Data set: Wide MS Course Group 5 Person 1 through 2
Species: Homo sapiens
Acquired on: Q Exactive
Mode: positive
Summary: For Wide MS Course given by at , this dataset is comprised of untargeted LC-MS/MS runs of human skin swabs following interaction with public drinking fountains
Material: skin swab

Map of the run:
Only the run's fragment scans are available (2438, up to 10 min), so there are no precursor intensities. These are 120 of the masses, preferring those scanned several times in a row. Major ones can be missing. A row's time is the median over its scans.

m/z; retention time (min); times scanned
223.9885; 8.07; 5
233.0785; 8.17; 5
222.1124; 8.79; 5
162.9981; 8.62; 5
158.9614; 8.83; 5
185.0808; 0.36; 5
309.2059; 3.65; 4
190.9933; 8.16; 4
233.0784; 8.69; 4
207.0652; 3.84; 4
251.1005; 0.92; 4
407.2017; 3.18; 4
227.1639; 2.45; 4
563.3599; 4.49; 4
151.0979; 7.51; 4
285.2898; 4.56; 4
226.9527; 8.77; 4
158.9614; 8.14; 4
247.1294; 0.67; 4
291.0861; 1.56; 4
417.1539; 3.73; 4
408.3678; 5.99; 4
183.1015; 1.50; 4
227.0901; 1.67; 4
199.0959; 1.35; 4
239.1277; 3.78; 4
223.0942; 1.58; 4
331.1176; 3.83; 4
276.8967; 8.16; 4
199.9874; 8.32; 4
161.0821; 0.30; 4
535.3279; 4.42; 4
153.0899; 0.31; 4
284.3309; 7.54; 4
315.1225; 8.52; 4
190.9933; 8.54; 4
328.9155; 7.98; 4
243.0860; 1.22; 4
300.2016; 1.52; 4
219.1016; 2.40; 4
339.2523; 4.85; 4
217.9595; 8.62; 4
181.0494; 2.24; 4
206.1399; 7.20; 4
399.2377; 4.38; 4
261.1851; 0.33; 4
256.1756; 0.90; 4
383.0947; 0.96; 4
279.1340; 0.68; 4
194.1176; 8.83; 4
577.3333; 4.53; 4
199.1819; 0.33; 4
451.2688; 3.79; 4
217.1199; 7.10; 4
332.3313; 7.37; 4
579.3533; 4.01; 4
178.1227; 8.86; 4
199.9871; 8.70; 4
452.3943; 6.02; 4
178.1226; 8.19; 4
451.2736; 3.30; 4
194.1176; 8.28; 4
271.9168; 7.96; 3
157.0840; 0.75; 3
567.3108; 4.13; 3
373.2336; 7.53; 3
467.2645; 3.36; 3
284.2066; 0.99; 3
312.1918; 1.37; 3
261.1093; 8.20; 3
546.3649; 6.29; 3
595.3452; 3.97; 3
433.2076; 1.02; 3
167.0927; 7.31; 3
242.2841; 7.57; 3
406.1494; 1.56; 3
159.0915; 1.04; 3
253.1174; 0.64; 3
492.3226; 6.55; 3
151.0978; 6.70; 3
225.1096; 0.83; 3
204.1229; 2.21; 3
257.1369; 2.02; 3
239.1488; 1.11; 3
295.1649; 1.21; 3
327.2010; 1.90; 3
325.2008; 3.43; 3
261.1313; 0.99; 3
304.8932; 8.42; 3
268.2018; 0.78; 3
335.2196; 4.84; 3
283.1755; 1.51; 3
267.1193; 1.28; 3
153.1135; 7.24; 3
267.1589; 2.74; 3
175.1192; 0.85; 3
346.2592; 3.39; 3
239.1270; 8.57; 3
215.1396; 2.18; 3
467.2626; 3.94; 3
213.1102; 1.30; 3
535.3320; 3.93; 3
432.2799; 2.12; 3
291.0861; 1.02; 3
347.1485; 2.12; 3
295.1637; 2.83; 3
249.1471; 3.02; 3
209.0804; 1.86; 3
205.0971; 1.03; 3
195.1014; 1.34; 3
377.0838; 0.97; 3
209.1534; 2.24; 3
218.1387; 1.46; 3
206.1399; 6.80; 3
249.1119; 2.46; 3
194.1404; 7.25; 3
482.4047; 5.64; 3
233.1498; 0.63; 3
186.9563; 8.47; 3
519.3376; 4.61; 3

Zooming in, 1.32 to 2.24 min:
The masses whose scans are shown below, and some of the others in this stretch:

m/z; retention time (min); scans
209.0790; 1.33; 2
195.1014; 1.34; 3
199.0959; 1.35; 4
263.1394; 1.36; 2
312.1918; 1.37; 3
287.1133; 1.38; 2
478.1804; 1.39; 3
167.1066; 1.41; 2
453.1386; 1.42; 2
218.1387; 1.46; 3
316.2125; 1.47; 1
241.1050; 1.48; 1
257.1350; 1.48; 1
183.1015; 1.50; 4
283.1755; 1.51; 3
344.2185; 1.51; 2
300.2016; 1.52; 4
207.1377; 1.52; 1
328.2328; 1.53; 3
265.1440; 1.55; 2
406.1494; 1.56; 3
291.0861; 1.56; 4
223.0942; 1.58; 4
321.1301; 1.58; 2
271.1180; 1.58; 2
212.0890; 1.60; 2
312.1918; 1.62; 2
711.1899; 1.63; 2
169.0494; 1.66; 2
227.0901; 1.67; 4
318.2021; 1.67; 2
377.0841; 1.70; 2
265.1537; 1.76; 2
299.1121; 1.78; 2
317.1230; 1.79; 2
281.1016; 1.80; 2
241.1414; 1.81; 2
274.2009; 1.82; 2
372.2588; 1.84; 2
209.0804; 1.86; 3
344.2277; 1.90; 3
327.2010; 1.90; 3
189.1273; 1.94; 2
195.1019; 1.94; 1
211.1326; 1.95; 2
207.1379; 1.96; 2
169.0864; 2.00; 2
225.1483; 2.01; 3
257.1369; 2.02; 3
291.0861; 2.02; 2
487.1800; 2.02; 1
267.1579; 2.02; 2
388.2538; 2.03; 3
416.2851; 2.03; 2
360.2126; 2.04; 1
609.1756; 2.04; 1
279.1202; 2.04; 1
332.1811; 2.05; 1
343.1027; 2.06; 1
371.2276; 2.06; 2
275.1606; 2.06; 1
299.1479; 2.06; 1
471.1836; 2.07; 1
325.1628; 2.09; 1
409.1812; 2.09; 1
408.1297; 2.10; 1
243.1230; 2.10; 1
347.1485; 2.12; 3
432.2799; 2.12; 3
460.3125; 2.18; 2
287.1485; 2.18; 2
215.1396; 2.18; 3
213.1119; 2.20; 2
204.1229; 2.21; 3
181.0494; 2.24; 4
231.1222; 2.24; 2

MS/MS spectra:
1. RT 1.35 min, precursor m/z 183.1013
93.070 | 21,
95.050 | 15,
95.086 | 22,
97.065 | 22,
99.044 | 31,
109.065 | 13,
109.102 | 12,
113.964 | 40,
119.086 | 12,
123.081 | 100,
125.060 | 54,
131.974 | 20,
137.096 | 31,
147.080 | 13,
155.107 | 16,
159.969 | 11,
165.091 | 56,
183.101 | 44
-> Ion formula C10H15O3+; adduct and structure open. (p = 1.00).
Annotated peaks:
93.070 C7H9+ (C3H6O3 lost)
95.050 C6H7O+ (C4H8O2 lost)
95.086 C7H11+ (C3H4O3 lost)
97.065 C6H9O+ (C4H6O2 lost)
99.044 C5H7O2+ (C5H8O lost)
109.065 C7H9O+ (C3H6O2 lost)
109.102 C8H13+ (C2H2O3 lost)
119.086 C9H11+ (CH2O2 + H2O lost)
123.081 C8H11O+ (C2H4O2 lost)
125.060 C7H9O2+ (C3H6O lost)
137.096 C9H13O+ (CH2O2 lost)
147.080 C10H11O+ (2 H2O lost)
155.107 C9H15O2+ (CO lost)
165.091 C10H13O2+ (H2O lost)
183.101 C10H15O3+ precursor

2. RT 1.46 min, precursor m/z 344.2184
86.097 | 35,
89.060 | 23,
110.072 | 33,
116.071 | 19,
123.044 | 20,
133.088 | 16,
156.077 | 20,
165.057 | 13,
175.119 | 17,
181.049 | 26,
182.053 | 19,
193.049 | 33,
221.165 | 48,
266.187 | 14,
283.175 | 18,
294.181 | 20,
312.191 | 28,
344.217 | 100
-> Formula candidates: C16H30N3O5+, score 0.19. Fragments with one fitting formula: 156.077 C6H10N3O2+, 116.071 C5H10NO2+, 89.060 C4H9O2+, 86.097 C5H12N+.

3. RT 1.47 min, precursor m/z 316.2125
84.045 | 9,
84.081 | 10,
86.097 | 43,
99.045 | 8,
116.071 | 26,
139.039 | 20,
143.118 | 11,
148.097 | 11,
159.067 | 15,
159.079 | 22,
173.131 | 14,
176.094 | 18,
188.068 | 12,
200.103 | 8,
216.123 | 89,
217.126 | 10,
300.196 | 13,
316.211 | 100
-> Tentative composition C16H30NO5+. (p = 0.71).
Annotated peaks:
84.045 C4H6NO+
84.081 C5H10N+
86.097 C5H12N+
99.045 C5H7O2+
116.071 C5H10NO2+
139.039 C7H7O3+
148.097 C6H14NO3+ (C10H16O2 lost)
216.123 C10H18NO4+ (C6H12O lost)
316.211 C16H30NO5+ precursor
Ranked candidates for C16H29NO5 [M+H]+:
COC(=O)CCC(=O)OCCN1C(C)(C)CC(O)CC1(C)C 0.42
not listed 0.58

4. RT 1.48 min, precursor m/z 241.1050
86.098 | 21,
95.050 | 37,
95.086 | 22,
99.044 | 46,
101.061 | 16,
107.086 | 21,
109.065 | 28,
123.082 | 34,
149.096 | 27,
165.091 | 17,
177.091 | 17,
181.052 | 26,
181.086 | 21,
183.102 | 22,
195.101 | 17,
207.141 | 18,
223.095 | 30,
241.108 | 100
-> Neutral losses: H2O to 223.095. Fragments with one fitting formula: 99.044 C5H7O2+, 95.086 C7H11+.

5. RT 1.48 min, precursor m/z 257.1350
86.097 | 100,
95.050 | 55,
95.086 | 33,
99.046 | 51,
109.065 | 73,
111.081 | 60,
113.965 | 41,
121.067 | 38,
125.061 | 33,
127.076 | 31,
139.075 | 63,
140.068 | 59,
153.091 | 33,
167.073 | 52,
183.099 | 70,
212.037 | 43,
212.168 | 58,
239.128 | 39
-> Fragments with one fitting formula: 95.086 C7H11+.

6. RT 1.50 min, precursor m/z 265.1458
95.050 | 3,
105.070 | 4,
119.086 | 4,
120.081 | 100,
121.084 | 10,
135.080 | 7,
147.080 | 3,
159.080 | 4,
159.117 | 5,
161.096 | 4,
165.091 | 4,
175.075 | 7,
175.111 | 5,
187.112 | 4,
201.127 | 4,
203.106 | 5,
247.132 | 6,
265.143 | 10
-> Formula candidates: C15H22ClN2+, score 0.31. Fragments with one fitting formula: 120.081 C8H10N+.

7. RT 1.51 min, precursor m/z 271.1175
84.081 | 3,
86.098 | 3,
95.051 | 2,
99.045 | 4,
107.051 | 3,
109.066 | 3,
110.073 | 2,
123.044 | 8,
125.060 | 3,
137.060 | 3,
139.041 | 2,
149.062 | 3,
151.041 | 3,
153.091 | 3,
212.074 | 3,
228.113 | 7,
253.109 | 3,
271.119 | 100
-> Neutral losses: HNCO to 228.113, C6H10O4 to 125.060. Fragments with one fitting formula: 125.060 C7H9O2+, 123.044 C7H7O2+, 99.045 C5H7O2+, 84.081 C5H10N+.

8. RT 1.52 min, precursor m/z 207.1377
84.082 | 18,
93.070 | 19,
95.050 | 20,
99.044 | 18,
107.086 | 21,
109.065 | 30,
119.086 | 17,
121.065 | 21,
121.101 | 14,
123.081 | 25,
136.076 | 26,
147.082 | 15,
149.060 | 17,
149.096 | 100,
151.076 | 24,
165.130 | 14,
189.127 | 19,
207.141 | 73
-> Neutral losses: H2O to 189.127, C4H8 to 151.076. Fragments with one fitting formula: 123.081 C8H11O+, 121.101 C9H13+, 119.086 C9H11+, 109.065 C7H9O+, 107.086 C8H11+, 99.044 C5H7O2+, 95.050 C6H7O+, 93.070 C7H9+.

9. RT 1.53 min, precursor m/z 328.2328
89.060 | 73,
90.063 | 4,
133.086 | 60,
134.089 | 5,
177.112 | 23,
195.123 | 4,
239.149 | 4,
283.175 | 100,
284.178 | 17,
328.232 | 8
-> Tentatively CCOCCOCCOCCOCCOCCOCCO (C14H30O7, [M+NH4]+). (p = 0.62). Likely class: Organooxygen compounds.
Annotated peaks:
89.060 C4H9O2+
133.086 C6H13O3+
177.112 C8H17O4+
283.175 C12H27O7+ (C2H7N lost)
328.232 C14H34NO7+ precursor
Ranked candidates for C14H30O7 [M+NH4]+:
CCOCCOCCOCCOCCOCCOCCO 0.62
not listed 0.38

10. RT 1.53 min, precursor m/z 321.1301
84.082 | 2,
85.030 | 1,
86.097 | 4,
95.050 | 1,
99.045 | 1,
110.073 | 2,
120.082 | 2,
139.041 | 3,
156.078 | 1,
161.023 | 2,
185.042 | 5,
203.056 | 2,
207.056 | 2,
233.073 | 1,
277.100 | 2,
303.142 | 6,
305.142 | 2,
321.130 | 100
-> Fragments with one fitting formula: 99.045 C5H7O2+, 95.050 C6H7O+, 86.097 C5H12N+.

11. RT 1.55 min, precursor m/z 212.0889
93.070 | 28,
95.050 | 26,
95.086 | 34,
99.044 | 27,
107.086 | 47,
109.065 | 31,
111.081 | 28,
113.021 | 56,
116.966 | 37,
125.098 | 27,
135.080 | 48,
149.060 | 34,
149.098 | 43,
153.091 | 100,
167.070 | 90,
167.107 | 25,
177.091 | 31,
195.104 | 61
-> Fragments with one fitting formula: 111.081 C7H11O+, 99.044 C5H7O2+.

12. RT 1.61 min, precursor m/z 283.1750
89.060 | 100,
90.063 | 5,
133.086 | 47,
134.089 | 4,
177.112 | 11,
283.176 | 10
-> Putatively Hexaethylene glycol (C12H26O7, [M+H]+): OCCOCCOCCOCCOCCOCCO. Class: Organooxygen compounds.
Annotated peaks:
89.060 C4H9O2+ from *CCOCCO
133.086 C6H13O3+ from *CCOCCOCCO
177.112 C8H17O4+ from *CCOCCOCCOCCO
283.176 C12H27O7+ precursor

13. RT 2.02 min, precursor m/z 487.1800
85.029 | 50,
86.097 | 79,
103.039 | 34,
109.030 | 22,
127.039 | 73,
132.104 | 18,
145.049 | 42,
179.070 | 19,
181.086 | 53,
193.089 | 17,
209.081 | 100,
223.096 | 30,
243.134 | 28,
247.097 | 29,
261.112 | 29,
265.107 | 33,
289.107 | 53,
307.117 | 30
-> Neutral losses: C6H12O6 to 307.117. Fragments with one fitting formula: 103.039 C4H7O3+, 86.097 C5H12N+, 85.029 C4H5O2+.

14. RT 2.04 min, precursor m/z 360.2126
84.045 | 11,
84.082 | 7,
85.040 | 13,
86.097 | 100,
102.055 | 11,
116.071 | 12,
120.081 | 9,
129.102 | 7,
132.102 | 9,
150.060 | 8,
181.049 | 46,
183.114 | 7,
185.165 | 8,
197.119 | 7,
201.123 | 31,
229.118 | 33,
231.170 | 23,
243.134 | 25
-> C16H30N3O6+; most likely C16H29N3O6 as [M+H]+. No structure assigned. (p = 0.79).
Annotated peaks:
84.045 C4H6NO+
85.040 C3H5N2O+
86.097 C5H12N+
102.055 C4H8NO2+
116.071 C5H10NO2+
120.081 C8H10N+
129.102 C6H13N2O+
132.102 C6H14NO2+
181.049 C9H9O4+
183.114 C9H15N2O2+ (C7H15NO4 lost)
185.165 C10H21N2O+ (C6H9NO5 lost)
201.123 C9H17N2O3+ (C7H13NO3 lost)
229.118 C10H17N2O4+ (C6H13NO2 lost)
231.170 C11H23N2O3+ (C5H7NO3 lost)
243.134 C11H19N2O4+ (C5H11NO2 lost)
Ranked candidates for C16H29N3O6 [M+H]+:
Leu-Glu-Val, CC(C)CC(N)C(=O)NC(CCC(=O)O)C(=O)NC(C(=O)O)C(C)C 0.14
Glu-Ile-Val, CCC(C)C(NC(=O)C(N)CCC(=O)O)C(=O)NC(C(=O)O)C(C)C 0.06
Leu-Asp-Leu, CC(C)CC(N)C(=O)NC(CC(=O)O)C(=O)NC(CC(C)C)C(=O)O 0.06
Ile-Glu-Val, CCC(C)C(N)C(=O)NC(CCC(=O)O)C(=O)NC(C(=O)O)C(C)C 0.06
not listed 0.68

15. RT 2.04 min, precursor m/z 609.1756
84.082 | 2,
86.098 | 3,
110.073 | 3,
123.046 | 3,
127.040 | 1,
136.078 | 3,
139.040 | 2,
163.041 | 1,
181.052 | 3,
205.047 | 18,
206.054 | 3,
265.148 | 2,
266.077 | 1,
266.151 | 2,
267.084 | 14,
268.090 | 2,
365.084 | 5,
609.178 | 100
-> Fragments with one fitting formula: 139.040 C7H7O3+, 127.040 C6H7O3+.

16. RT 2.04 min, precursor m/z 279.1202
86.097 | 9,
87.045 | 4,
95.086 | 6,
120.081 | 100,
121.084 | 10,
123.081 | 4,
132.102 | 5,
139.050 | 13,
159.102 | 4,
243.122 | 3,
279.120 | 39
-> Fragments with one fitting formula: 120.081 C8H10N+, 95.086 C7H11+, 86.097 C5H12N+.

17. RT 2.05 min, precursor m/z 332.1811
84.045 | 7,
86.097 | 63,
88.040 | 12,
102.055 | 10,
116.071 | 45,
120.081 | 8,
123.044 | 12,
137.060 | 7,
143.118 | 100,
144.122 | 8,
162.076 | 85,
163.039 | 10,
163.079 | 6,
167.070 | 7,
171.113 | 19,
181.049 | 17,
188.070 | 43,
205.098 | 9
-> C14H26N3O6+; most likely C14H25N3O6 as [M+H]+. No structure assigned. (p = 0.81).
Annotated peaks:
84.045 C4H6NO+
86.097 C5H12N+
88.040 C3H6NO2+
102.055 C4H8NO2+
116.071 C5H10NO2+
120.081 C8H10N+
123.044 C7H7O2+
137.060 C8H9O2+ (C6H17N3O4 lost)
143.118 C7H15N2O+ (C7H11NO5 lost)
162.076 C6H12NO4+ (C8H14N2O2 lost)
163.039 C9H7O3+
167.070 C9H11O3+ (C5H15N3O3 lost)
171.113 C8H15N2O2+ (C6H11NO4 lost)
181.049 C9H9O4+
188.070 C11H10NO2+
205.098 C11H13N2O2+

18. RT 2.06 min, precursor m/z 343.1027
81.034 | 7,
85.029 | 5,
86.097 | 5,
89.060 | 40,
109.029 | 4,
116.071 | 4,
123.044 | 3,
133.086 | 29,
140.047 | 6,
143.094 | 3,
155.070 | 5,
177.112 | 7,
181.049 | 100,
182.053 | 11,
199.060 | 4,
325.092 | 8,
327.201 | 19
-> [M+H-H2O]+ of C15H20O10; a weak lead is COc1cc(C(=O)OCC2OC(O)C(O)C(O)C2O)cc(OC)c1O or something close to it. (p = 0.51).
Annotated peaks:
81.034 C5H5O+
85.029 C4H5O2+
89.060 C4H9O2+
109.029 C6H5O2+
133.086 C6H13O3+
155.070 C8H11O3+ (C7H8O6 lost)
181.049 C9H9O4+ (C6H10O5 lost)
325.092 C15H17O8+ (H2O lost)
Ranked candidates for C15H20O10 [M+H-H2O]+:
COc1cc(C(=O)OCC2OC(O)C(O)C(O)C2O)cc(OC)c1O 0.38
Benzoic acid + 1O, 2MeO, O-Hex, COc1cc(C(=O)OC2OC(CO)C(O)C(O)C2O)cc(OC)c1O 0.09
not listed 0.53

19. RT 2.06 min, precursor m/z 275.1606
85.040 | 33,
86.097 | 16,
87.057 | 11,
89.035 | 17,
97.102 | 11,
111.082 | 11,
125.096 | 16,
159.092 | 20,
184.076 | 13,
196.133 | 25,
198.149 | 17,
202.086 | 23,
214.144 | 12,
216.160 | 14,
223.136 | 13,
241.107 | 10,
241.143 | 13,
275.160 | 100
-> Formula candidates: C12H23N2O5+, score 0.13. Fragments with one fitting formula: 97.102 C7H13+, 86.097 C5H12N+, 85.040 C3H5N2O+.

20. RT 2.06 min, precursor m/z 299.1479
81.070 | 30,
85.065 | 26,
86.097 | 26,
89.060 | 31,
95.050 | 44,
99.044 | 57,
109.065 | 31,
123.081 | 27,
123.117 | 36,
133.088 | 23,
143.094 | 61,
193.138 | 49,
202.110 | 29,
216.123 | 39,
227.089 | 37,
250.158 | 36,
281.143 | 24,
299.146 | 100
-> Neutral losses: C6H8O6 to 123.117. Fragments with one fitting formula: 123.117 C9H15+, 109.065 C7H9O+, 99.044 C5H7O2+, 95.050 C6H7O+, 89.060 C4H9O2+, 86.097 C5H12N+, 85.065 C5H9O+, 81.070 C6H9+.

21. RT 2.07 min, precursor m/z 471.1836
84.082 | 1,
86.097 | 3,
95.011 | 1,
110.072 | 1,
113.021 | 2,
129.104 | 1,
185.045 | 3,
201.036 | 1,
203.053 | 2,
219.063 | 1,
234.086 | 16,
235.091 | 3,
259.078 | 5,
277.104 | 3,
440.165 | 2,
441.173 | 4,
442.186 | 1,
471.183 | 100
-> Neutral losses: CH2O to 441.173. Fragments with one fitting formula: 86.097 C5H12N+.

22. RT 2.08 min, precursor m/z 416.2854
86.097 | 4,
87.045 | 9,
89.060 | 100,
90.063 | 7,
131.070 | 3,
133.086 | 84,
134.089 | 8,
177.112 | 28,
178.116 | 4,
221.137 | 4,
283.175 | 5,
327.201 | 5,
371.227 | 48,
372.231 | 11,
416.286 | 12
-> C18H42NO9+; most likely C18H38O9 as [M+NH4]+. No structure assigned. (p = 0.84). Likely class: Organooxygen compounds.
Annotated peaks:
87.045 C4H7O2+
89.060 C4H9O2+
133.086 C6H13O3+
177.112 C8H17O4+
283.175 C12H27O7+ (C6H15NO2 lost)
327.201 C14H31O8+ (C4H11NO lost)
371.227 C16H35O9+ (C2H7N lost)
416.286 C18H42NO9+ precursor
Ranked candidates for C18H38O9 [M+NH4]+:
3,6,9,12,15,18,21,24-octaoxahexacosan-1-ol, CCOCCOCCOCCOCCOCCOCCOCCOCCO 0.41
not listed 0.59

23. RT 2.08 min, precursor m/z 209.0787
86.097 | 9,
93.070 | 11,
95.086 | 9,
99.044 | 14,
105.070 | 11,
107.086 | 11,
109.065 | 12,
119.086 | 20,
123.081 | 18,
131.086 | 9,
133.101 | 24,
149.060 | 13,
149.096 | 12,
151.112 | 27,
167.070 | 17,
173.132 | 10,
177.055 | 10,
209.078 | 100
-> Fragments with one fitting formula: 109.065 C7H9O+, 107.086 C8H11+, 99.044 C5H7O2+, 95.086 C7H11+, 93.070 C7H9+.

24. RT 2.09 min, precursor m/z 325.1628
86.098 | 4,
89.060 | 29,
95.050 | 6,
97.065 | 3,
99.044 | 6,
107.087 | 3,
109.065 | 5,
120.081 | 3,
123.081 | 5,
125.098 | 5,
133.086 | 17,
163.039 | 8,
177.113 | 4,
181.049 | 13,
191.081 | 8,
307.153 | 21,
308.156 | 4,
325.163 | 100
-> Neutral losses: H2O to 307.153. Fragments with one fitting formula: 120.081 C8H10N+, 109.065 C7H9O+, 99.044 C5H7O2+, 97.065 C6H9O+, 95.050 C6H7O+, 89.060 C4H9O2+.

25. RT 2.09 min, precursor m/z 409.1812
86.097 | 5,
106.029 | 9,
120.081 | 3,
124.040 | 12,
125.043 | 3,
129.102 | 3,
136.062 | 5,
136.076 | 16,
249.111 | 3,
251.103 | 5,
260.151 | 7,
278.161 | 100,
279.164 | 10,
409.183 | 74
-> Fragments with one fitting formula: 136.076 C8H10NO+, 124.040 C6H6NO2+, 86.097 C5H12N+.

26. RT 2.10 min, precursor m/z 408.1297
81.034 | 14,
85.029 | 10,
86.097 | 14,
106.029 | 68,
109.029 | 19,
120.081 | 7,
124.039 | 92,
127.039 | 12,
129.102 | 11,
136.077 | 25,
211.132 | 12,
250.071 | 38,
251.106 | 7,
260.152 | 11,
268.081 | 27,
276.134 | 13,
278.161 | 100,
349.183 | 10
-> C19H22NO9+; most likely C19H21NO9 as [M+H]+. No structure assigned. (p = 0.93). Likely class: Organooxygen compounds.
Annotated peaks:
81.034 C5H5O+
85.029 C4H5O2+
86.097 C5H12N+
106.029 C6H4NO+
109.029 C6H5O2+
120.081 C8H10N+
124.039 C6H6NO2+
127.039 C6H7O3+
250.071 C12H12NO5+ (C7H10O4 lost)
251.106 C17H15O2+ (C2H7NO7 lost)
268.081 C12H14NO6+ (C7H8O3 lost)
Ranked candidates for C19H21NO9 [M+H]+:
COc1cc(O)ccc1OC1OC(COC(=O)c2cccnc2)C(O)C(O)C1O (in silico) 0.07
COc1cc(OC2OC(COC(=O)c3cccnc3)C(O)C(O)C2O)ccc1O (in silico) 0.03
not listed 0.90

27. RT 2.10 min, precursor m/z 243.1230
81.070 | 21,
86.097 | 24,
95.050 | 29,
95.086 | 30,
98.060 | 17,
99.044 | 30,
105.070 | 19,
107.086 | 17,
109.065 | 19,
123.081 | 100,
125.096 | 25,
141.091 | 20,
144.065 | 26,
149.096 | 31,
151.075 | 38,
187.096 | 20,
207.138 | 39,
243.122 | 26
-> Neutral losses: C6H10O5 to 81.070. Fragments with one fitting formula: 109.065 C7H9O+, 107.086 C8H11+, 105.070 C8H9+, 99.044 C5H7O2+, 98.060 C5H8NO+, 95.086 C7H11+, 95.050 C6H7O+, 86.097 C5H12N+, 81.070 C6H9+.

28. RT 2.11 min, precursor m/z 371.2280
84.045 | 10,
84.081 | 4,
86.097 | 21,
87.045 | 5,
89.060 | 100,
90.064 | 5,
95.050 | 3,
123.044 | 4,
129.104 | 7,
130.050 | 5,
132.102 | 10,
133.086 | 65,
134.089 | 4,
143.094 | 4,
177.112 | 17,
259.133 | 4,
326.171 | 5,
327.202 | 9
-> Formula candidates: C17H31N4O5+, score 0.23. Fragments with one fitting formula: 89.060 C4H9O2+, 87.045 C4H7O2+, 86.097 C5H12N+, 84.045 C4H6NO+.

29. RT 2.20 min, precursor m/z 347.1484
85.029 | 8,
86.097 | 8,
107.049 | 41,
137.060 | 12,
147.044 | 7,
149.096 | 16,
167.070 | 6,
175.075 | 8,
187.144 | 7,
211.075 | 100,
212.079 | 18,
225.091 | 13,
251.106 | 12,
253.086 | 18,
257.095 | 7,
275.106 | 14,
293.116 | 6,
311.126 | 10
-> [M+H]+ of C19H22O6; a weak lead is Oc1ccc2cc1-c1cc(ccc1O)CC(O)C(O)CC(O)C(O)C2 or something close to it. (p = 0.51).
Annotated peaks:
85.029 C4H5O2+
107.049 C7H7O+
137.060 C8H9O2+
147.044 C9H7O2+
149.096 C10H13O+ (C9H10O5 lost)
167.070 C9H11O3+ (C10H12O3 lost)
175.075 C11H11O2+ (C8H12O4 lost)
211.075 C14H11O2+ (C5H12O4 lost)
225.091 C15H13O2+ (C4H10O4 lost)
251.106 C17H15O2+
253.086 C16H13O3+
257.095 C19H13O+
275.106 C19H15O2+
293.116 C19H17O3+ (3 H2O lost)
311.126 C19H19O4+ (2 H2O lost)
Ranked candidates for C19H22O6 [M+H]+:
Oc1ccc2cc1-c1cc(ccc1O)CC(O)C(O)CC(O)C(O)C2 0.35
Oc1ccc2cc1-c1cc(ccc1O)CC(O)C(O)C(O)CC(O)C2 0.10
not listed 0.55

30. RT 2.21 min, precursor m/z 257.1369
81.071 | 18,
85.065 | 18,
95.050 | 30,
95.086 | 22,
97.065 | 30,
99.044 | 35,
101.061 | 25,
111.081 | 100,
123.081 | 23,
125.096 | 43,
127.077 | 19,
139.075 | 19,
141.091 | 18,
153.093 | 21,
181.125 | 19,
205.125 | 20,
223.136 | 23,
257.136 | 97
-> Neutral losses: C5H8O4 to 125.096. Fragments with one fitting formula: 111.081 C7H11O+, 99.044 C5H7O2+, 97.065 C6H9O+, 95.086 C7H11+, 95.050 C6H7O+, 85.065 C5H9O+, 81.071 C6H9+.

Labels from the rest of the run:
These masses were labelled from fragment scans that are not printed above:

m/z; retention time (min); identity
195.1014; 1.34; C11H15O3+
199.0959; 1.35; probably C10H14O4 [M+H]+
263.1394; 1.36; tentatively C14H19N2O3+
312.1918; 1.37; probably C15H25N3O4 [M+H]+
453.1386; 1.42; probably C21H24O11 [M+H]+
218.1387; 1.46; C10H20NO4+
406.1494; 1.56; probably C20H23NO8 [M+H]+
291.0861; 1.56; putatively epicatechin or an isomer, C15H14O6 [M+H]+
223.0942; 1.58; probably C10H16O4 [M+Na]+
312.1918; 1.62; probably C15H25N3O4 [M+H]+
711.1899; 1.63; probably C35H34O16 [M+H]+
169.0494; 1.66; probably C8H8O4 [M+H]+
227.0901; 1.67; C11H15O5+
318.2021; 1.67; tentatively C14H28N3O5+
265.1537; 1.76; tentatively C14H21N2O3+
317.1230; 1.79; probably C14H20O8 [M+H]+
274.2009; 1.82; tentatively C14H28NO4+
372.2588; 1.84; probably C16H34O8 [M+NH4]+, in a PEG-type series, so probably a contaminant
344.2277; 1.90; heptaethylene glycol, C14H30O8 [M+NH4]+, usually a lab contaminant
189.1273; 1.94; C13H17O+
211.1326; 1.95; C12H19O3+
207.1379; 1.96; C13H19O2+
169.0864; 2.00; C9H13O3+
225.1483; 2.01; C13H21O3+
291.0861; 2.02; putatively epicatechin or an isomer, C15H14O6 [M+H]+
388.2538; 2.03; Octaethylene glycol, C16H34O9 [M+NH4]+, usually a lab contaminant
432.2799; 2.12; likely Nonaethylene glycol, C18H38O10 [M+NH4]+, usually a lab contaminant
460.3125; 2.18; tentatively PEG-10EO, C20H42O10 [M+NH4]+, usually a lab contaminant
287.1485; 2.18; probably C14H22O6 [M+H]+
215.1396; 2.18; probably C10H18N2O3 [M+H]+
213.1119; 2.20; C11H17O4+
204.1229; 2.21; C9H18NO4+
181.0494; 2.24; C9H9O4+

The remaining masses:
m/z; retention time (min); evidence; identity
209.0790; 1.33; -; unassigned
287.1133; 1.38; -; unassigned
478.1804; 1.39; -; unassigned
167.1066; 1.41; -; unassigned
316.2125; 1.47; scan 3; tentatively C16H30NO5+
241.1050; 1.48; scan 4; unassigned
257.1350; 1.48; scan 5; unassigned
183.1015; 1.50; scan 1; C10H15O3+
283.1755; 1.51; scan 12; putatively Hexaethylene glycol, C12H26O7 [M+H]+, usually a lab contaminant
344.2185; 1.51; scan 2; unassigned
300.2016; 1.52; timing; probably [M+NH4]+ of the molecule that gives 283.1755 (putatively Hexaethylene glycol), usually a lab contaminant
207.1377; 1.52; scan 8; unassigned
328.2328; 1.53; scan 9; tentatively CCOCCOCCOCCOCCOCCOCCO, C14H30O7 [M+NH4]+, usually a lab contaminant
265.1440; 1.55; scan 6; unassigned
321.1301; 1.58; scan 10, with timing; probably [M+K]+ of the molecule that gives 283.1755 (putatively Hexaethylene glycol), usually a lab contaminant
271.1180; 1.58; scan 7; unassigned
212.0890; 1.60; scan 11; unassigned
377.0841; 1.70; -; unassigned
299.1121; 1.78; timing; probably [M+H-H2O]+ of the molecule that gives 317.1230 (C14H20O8)
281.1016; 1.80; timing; probably [M+H-2H2O]+ of the molecule that gives 317.1230 (C14H20O8)
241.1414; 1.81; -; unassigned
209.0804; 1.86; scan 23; unassigned
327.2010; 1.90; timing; probably [M+H]+ of the molecule that gives 344.2277 (heptaethylene glycol), usually a lab contaminant
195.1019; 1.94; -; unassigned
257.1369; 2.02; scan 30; unassigned
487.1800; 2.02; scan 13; unassigned
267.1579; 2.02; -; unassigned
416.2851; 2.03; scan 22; probably C18H38O9 [M+NH4]+, in a PEG-type series, so probably a contaminant
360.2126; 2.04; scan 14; probably C16H29N3O6 [M+H]+
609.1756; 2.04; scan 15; unassigned
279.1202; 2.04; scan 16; unassigned
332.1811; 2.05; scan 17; probably C14H25N3O6 [M+H]+
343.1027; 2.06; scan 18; tentatively COc1cc(C(=O)OCC2OC(O)C(O)C(O)C2O)cc(OC)c1O or an isomer, C15H20O10 [M+H-H2O]+
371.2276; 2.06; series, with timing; probably [M+H]+ of the molecule that gives 388.2538 (Octaethylene glycol), usually a lab contaminant
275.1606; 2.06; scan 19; unassigned
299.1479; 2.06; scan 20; unassigned
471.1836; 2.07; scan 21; unassigned
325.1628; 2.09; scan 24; unassigned
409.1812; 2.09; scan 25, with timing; probably [M+K]+ of the molecule that gives 388.2538 (Octaethylene glycol), usually a lab contaminant
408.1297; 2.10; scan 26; probably C19H21NO9 [M+H]+
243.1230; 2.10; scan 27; unassigned
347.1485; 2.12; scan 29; tentatively Oc1ccc2cc1-c1cc(ccc1O)CC(O)C(O)CC(O)C(O)C2 or an isomer, C19H22O6 [M+H]+
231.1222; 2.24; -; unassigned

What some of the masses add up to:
- At 1.51 min, 3 masses probably come from one molecule, putatively Hexaethylene glycol (C12H26O7), usually a lab contaminant: 283.1755 [M+H]+, 300.2016 [M+NH4]+ and 321.1301 [M+K]+.
- At 1.79 min, 3 masses probably come from one molecule, C14H20O8: 317.1230 [M+H]+, 299.1121 [M+H-H2O]+ and 281.1016 [M+H-2H2O]+.
- At 1.90 min, 2 masses probably come from one molecule, heptaethylene glycol (C14H30O8), usually a lab contaminant: 344.2277 [M+NH4]+ and 327.2010 [M+H]+.
- At 2.03 min, 3 masses probably come from one molecule, Octaethylene glycol (C16H34O9), usually a lab contaminant: 388.2538 [M+NH4]+, 371.2276 [M+H]+ and 409.1812 [M+K]+.